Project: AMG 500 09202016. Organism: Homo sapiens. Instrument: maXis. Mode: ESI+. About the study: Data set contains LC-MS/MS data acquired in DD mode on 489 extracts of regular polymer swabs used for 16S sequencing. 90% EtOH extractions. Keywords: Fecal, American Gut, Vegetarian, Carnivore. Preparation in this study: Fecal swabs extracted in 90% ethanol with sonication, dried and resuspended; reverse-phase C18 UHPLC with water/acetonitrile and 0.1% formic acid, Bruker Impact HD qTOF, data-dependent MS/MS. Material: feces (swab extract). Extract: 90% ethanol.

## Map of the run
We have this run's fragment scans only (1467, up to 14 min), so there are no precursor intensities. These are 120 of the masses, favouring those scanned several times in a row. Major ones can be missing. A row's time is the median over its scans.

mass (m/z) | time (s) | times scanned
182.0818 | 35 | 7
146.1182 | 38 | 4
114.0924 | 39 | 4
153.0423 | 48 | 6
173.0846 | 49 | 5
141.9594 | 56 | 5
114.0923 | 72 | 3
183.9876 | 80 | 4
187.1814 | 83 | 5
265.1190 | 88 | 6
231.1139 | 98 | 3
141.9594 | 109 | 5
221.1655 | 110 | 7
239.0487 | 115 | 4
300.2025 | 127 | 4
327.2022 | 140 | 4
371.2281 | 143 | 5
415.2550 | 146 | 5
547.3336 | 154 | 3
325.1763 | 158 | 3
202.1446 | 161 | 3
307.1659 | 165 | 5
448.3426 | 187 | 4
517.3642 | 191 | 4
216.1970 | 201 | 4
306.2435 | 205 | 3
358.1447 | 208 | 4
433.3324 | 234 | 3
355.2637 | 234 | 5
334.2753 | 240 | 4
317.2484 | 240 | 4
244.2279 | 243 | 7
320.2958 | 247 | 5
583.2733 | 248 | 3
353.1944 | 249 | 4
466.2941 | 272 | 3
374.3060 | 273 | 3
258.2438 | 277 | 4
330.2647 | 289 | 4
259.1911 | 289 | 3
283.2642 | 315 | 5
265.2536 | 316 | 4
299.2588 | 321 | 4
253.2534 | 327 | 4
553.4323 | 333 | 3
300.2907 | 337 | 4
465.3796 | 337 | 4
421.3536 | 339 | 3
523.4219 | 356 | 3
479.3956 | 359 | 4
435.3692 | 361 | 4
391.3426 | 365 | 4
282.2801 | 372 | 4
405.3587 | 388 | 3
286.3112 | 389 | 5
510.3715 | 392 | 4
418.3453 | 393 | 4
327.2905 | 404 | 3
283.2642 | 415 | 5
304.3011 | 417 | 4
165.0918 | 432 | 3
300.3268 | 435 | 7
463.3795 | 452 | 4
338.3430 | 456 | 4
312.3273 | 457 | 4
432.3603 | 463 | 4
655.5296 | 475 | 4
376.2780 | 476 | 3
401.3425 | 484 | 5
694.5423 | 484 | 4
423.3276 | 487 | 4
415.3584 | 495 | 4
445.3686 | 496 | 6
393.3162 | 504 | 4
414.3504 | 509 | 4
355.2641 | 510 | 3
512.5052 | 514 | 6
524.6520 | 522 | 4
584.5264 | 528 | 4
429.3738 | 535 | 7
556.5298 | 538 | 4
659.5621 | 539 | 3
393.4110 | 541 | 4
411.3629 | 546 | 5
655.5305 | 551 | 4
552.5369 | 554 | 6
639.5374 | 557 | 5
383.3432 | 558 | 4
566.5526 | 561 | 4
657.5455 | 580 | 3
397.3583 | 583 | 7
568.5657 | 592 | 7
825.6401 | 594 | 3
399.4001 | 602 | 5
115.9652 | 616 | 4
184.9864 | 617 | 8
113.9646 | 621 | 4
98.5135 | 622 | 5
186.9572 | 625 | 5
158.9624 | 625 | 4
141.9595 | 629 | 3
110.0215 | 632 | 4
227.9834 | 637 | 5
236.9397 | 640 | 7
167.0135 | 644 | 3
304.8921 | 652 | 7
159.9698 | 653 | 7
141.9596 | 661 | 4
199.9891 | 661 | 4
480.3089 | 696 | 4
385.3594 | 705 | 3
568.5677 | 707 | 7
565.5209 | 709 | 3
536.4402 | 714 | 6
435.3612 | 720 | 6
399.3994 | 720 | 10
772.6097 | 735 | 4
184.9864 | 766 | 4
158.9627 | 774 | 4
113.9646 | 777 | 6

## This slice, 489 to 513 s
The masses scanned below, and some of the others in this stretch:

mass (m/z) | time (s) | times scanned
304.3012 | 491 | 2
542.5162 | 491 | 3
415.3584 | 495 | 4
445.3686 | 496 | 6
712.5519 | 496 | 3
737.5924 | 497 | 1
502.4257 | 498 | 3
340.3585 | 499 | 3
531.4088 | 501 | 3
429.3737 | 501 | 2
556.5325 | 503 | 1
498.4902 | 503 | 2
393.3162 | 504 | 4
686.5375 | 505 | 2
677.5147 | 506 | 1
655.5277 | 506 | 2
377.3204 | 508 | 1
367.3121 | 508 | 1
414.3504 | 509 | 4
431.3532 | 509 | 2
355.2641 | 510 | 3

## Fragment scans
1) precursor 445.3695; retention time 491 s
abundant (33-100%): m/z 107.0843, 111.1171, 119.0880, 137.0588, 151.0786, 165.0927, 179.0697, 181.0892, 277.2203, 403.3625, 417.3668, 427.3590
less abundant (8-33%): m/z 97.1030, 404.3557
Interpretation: Best ion formula, uncertain: C29H49O3+. Much of the strong signal is not assigned to this ion.

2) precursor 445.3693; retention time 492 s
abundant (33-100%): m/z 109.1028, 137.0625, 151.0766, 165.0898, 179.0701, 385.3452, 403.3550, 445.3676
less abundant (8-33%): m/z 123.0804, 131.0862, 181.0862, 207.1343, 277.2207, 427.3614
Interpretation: Best ion formula, uncertain: C29H49O3+.

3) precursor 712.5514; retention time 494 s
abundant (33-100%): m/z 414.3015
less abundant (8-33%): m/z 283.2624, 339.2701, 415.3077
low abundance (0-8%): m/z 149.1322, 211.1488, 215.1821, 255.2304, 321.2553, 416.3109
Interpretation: Ion C44H74NO6+, likely [M+H]+ of C44H73NO6; structure open. Confidence 0.93. Class: Steroids and steroid derivatives.
Annotated peaks:
m/z 211.1488 C16H19+
m/z 339.2701 C24H35O+
m/z 414.3015 C26H40NO3+
Chance of each structure for C44H73NO6 [M+H]+:
0.48 CCCCCC=CCC=CCCCCCCCC(=O)OC1CCC2(C)C(CCC3C2CC(O)C2(C)C(C(C)CCC(=O)NCC(=O)O)CCC32)C1
0.52 something else

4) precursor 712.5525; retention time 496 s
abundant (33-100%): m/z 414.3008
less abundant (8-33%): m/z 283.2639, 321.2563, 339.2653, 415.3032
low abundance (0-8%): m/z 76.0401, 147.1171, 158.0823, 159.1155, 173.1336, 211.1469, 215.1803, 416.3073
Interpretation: Ion C44H74NO6+, likely [M+H]+ of C44H73NO6; structure open. Confidence 0.93. Class: Steroids and steroid derivatives.
Annotated peaks:
m/z 76.0401 C2H6NO2+
m/z 147.1171 C11H15+
m/z 158.0823 C7H12NO3+
m/z 173.1336 C13H17+
m/z 215.1803 C16H23+
m/z 283.2639 C18H35O2+
m/z 414.3008 C26H40NO3+
Chance of each structure for C44H73NO6 [M+H]+:
0.48 CCCCCC=CCC=CCCCCCCCC(=O)OC1CCC2(C)C(CCC3C2CC(O)C2(C)C(C(C)CCC(=O)NCC(=O)O)CCC32)C1
0.52 something else

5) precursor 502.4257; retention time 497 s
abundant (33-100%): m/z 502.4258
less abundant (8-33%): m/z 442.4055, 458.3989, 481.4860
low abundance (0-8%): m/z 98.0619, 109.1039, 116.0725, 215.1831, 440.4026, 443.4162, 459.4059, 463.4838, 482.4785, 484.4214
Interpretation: Best ion formula, uncertain: C32H56NO3+. This scan alone may not settle the call.

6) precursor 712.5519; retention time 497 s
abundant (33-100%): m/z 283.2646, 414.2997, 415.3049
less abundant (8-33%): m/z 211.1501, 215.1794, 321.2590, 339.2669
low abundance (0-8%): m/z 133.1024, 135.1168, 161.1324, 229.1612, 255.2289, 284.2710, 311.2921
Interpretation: The ion is C44H74NO6+. Confidence 0.95. Class: Steroids and steroid derivatives.
Annotated peaks:
m/z 133.1024 C10H13+
m/z 135.1168 C10H15+
m/z 211.1501 C16H19+
m/z 229.1612 C16H21O+
m/z 283.2646 C18H35O2+
m/z 321.2590 C24H33+

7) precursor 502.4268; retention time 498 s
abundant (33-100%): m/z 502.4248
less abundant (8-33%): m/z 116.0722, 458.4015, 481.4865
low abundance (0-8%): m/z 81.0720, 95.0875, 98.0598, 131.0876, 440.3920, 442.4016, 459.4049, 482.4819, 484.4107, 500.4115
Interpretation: Fragments with one fitting formula: 116.0722 C5H10NO2+. No formula scored well. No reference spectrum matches.

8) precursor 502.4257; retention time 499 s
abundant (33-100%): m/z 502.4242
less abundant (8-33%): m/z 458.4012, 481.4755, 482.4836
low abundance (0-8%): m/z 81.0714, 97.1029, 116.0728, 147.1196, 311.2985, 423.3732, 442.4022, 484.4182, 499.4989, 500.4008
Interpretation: Neutral losses: H2O to 484.4182. No formula scored well. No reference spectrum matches.

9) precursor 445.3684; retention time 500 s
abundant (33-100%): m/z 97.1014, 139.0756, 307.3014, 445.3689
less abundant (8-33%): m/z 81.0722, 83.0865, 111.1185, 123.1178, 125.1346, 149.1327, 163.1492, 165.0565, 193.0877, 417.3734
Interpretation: Best ion formula, uncertain: C29H49O3+. Confidence 0.84.
Annotated peaks:
m/z 83.0865 C6H11+
m/z 97.1014 C7H13+
m/z 123.1178 C9H15+
m/z 139.0756 C8H11O2+
m/z 149.1327 C11H17+
m/z 163.1492 C12H19+
m/z 165.0565 C9H9O3+
m/z 193.0877 C11H13O3+
m/z 307.3014 C21H39O+ (C8H10O2 lost)
m/z 417.3734 C28H49O2+ (CO lost)
m/z 445.3689 precursor

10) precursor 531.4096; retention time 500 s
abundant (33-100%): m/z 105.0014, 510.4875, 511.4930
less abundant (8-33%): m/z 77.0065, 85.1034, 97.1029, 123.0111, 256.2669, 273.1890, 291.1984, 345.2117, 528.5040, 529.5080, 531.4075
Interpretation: The ion is C30H59O5S+. This scan alone may not settle the call. Much of the strong signal is not assigned to this ion.

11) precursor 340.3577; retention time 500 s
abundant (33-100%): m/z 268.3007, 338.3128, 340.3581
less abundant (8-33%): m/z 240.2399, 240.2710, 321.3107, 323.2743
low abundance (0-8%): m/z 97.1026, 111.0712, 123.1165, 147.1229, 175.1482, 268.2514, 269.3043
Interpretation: The ion is C22H46NO+. Confidence 0.92.
Annotated peaks:
m/z 97.1026 C7H13+
m/z 240.2710 C16H34N+ (C6H12O lost)
m/z 268.3007 C18H38N+ (C4H8O lost)
m/z 340.3581 precursor

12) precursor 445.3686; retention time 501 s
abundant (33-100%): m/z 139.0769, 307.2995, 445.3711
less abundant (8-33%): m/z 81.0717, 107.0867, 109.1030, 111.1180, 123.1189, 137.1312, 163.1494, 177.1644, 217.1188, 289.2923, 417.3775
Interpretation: Ion C29H49O3+, likely [M+H]+ of C29H48O3; structure open. Confidence 0.73.
Annotated peaks:
m/z 107.0867 C8H11+
m/z 111.1180 C8H15+
m/z 139.0769 C8H11O2+
m/z 163.1494 C12H19+
m/z 177.1644 C13H21+
m/z 289.2923 C21H37+ (C8H12O3 lost)
m/z 417.3775 C28H49O2+ (CO lost)
m/z 445.3711 precursor

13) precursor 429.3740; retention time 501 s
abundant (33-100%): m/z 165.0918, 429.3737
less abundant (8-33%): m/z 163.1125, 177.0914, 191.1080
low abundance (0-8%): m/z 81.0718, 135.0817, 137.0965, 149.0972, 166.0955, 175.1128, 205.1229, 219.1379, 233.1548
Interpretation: The ion is C29H49O2+. Confidence 0.98. Class: Prenol lipids.
Annotated peaks:
m/z 135.0817 C9H11O+
m/z 137.0965 C9H13O+
m/z 149.0972 C10H13O+
m/z 163.1125 C11H15O+
m/z 165.0918 C10H13O2+
m/z 175.1128 C12H15O+
m/z 177.0914 C11H13O2+
m/z 191.1080 C12H15O2+
m/z 205.1229 C13H17O2+
m/z 233.1548 C15H21O2+ (C14H28 lost)
m/z 429.3737 precursor

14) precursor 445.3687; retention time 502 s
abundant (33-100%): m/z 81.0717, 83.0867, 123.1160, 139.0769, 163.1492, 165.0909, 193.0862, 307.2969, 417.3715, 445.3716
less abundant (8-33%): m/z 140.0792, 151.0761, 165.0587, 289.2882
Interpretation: The ion is C29H49O3+. This scan alone may not settle the call.

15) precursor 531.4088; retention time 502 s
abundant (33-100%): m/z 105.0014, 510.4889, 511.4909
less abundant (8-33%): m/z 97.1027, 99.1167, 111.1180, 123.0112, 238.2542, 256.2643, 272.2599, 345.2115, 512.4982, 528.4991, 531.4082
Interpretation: The ion is C30H59O5S+. This scan alone may not settle the call. Much of the strong signal is not assigned to this ion.

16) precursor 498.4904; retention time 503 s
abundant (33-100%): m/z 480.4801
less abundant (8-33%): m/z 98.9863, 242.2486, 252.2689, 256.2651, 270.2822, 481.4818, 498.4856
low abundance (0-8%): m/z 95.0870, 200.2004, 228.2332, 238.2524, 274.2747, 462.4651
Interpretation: Ion C31H64NO3+, likely [M+H]+ of C31H63NO3; structure open. Confidence 0.97. Class: Sphingolipids.
Annotated peaks:
m/z 95.0870 C7H11+
m/z 228.2332 C14H30NO+
m/z 242.2486 C15H32NO+
m/z 252.2689 C17H34N+
m/z 256.2651 C16H34NO+
m/z 270.2822 C17H36NO+
m/z 274.2747 C16H36NO2+
m/z 480.4801 C31H62NO2+ (H2O lost)
m/z 498.4856 precursor

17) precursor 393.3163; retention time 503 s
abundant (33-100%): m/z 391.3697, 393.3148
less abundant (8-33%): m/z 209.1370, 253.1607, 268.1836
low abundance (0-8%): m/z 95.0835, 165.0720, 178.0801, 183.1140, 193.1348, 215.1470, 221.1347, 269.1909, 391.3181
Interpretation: No formula scored well. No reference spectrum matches.

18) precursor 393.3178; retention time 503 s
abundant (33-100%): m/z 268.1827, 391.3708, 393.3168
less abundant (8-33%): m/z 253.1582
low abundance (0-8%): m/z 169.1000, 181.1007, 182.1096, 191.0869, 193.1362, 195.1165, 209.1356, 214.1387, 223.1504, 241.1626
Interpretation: Best ion formula, uncertain: C28H41O+. This scan alone may not settle the call.

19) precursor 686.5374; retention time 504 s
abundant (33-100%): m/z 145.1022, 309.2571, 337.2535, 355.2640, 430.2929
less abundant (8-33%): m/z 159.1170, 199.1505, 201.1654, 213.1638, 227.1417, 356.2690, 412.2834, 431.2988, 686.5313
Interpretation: The ion is C42H72NO6+. This scan alone may not settle the call.

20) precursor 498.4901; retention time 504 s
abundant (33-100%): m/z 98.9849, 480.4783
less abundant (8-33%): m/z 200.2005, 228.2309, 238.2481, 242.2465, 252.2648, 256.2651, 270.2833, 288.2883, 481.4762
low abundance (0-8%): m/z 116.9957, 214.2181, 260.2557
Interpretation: The ion is C31H64NO3+. This scan alone may not settle the call.

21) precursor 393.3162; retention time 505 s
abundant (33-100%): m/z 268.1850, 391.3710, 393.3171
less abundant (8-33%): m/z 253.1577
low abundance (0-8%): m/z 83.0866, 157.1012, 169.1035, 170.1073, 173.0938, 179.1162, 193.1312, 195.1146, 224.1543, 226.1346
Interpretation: Best ion formula, uncertain: C28H41O+. This scan alone may not settle the call.

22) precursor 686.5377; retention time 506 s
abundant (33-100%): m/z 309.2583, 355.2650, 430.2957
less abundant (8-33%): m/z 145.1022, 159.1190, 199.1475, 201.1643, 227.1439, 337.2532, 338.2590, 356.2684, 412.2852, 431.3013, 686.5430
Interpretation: Ion C42H72NO6+, likely [M+H]+ of C42H71NO6; structure open. Confidence 0.96. Class: Steroids and steroid derivatives.
Annotated peaks:
m/z 145.1022 C11H13+
m/z 201.1643 C15H21+
m/z 227.1439 C16H19O+
m/z 309.2583 C23H33+
m/z 337.2532 C24H33O+
m/z 355.2650 C24H35O2+
m/z 412.2852 C26H38NO3+
m/z 430.2957 C26H40NO4+
m/z 686.5430 precursor
Chance of each structure for C42H71NO6 [M+H]+:
0.21 CCCCCCCCCCCCCCCC(=O)OC1CCC2(C)C(CCC3C2CC(=O)C2(C)C(C(C)CCC(=O)NCC(=O)O)CCC32)C1 (in silico)
0.79 something else

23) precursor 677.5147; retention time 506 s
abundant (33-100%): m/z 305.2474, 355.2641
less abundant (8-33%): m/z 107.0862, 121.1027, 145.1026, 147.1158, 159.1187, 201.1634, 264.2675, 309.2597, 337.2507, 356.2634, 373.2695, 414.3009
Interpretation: Best ion formula, uncertain: C42H70NaO5+. Confidence 0.57.
Annotated peaks:
m/z 107.0862 C8H11+
m/z 121.1027 C9H13+
m/z 145.1026 C11H13+
m/z 159.1187 C12H15+
m/z 305.2474 C18H34NaO2+
m/z 309.2597 C23H33+
m/z 337.2507 C22H34NaO+

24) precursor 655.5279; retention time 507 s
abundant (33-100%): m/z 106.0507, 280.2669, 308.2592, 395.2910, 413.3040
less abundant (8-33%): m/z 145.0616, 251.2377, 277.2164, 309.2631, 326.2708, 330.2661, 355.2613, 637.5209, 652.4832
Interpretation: Ion C37H71N2O7+, likely [M+H]+ of C37H70N2O7; structure open. Confidence 0.96. Class: Carboxylic acids and derivatives.
Annotated peaks:
m/z 106.0507 C3H8NO3+
m/z 145.0616 C5H9N2O3+
m/z 251.2377 C17H31O+
m/z 277.2164 C18H29O2+
m/z 308.2592 C19H34NO2+
m/z 326.2708 C19H36NO3+
m/z 330.2661 C18H36NO4+
m/z 355.2613 C19H35N2O4+
m/z 395.2910 C22H39N2O4+
m/z 413.3040 C22H41N2O5+
m/z 637.5209 C37H69N2O6+ (H2O lost)
Chance of each structure for C37H70N2O7 [M+H]+:
0.45 CC(C)CCCCCCCCCCCC(=O)OC(CCCCCCCCCCCC(C)C)CC(=O)NCC(=O)NC(CO)C(=O)O
0.07 NAGlySer 15:0/17:0, CCCCCCCCCCCCCCC(=O)OC(CCCCCCCC)CCCCCCCC(=O)NCC(=O)NC(CO)C(=O)O
0.48 something else

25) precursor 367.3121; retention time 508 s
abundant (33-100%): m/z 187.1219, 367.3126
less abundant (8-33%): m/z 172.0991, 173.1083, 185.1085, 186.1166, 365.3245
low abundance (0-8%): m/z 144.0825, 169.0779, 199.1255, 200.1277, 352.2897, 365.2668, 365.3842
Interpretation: Fragments with one fitting formula: 173.1083 C11H13N2+, 144.0825 C10H10N+. No formula scored well. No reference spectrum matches.

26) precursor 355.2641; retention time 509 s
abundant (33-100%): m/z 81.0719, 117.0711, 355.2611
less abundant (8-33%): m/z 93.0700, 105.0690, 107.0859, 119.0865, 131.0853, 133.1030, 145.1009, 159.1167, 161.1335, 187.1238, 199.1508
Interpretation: Fragments with one fitting formula: 161.1335 C12H17+, 119.0865 C9H11+, 117.0711 C9H9+, 107.0859 C8H11+, 93.0700 C7H9+. No formula scored well. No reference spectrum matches.

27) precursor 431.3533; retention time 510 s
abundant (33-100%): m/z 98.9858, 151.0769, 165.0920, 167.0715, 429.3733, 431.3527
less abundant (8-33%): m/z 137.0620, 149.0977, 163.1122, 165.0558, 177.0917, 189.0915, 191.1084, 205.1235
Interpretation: Best ion formula, uncertain: C28H47O3+. This scan alone may not settle the call. Confidence 0.88.
Annotated peaks:
m/z 149.0977 C10H13O+
m/z 151.0769 C9H11O2+
m/z 163.1122 C11H15O+
m/z 165.0558 C9H9O3+
m/z 165.0920 C10H13O2+
m/z 167.0715 C9H11O3+
m/z 177.0917 C11H13O2+
m/z 189.0915 C12H13O2+
m/z 191.1084 C12H15O2+
m/z 205.1235 C13H17O2+
m/z 431.3527 precursor

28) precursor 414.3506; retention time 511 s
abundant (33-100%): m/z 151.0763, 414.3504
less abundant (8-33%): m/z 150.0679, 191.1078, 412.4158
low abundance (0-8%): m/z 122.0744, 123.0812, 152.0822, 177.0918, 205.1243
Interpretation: Fragments with one fitting formula: 123.0812 C8H11O+. Tentative formulas, best first: C24H49NO2P+ 0.13. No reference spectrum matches.

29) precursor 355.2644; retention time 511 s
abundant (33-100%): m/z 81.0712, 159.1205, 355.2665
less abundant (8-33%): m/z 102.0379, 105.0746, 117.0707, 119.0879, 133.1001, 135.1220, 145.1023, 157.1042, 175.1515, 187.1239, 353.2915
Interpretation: The ion is C24H35O2+. Much of the strong signal is not assigned to this ion.

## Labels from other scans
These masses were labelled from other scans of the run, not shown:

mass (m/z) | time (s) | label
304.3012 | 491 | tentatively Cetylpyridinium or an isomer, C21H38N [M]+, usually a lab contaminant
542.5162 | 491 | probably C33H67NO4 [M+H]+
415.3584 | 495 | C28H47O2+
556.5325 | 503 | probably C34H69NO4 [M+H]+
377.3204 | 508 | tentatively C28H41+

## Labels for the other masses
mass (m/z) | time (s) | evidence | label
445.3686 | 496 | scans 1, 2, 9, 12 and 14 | probably C29H48O3 [M+H]+
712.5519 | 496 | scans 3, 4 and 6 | probably C44H73NO6 [M+H]+
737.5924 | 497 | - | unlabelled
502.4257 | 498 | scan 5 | tentatively C32H56NO3+
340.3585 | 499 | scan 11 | C22H46NO+
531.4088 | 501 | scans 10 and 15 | probably C30H59O5S+ (the spectrum may be mixed)
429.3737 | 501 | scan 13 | C29H49O2+
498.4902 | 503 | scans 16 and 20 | probably C31H63NO3 [M+H]+
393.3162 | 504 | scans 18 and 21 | tentatively C28H41O+
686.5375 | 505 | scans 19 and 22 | probably C42H71NO6 [M+H]+
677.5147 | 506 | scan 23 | tentatively C42H70NaO5+
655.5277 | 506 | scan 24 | probably C37H70N2O7 [M+H]+
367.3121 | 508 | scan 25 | unlabelled
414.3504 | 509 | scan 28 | unlabelled
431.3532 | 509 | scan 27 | tentatively C28H47O3+
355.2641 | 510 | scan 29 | probably C24H35O2+ (the spectrum may be mixed)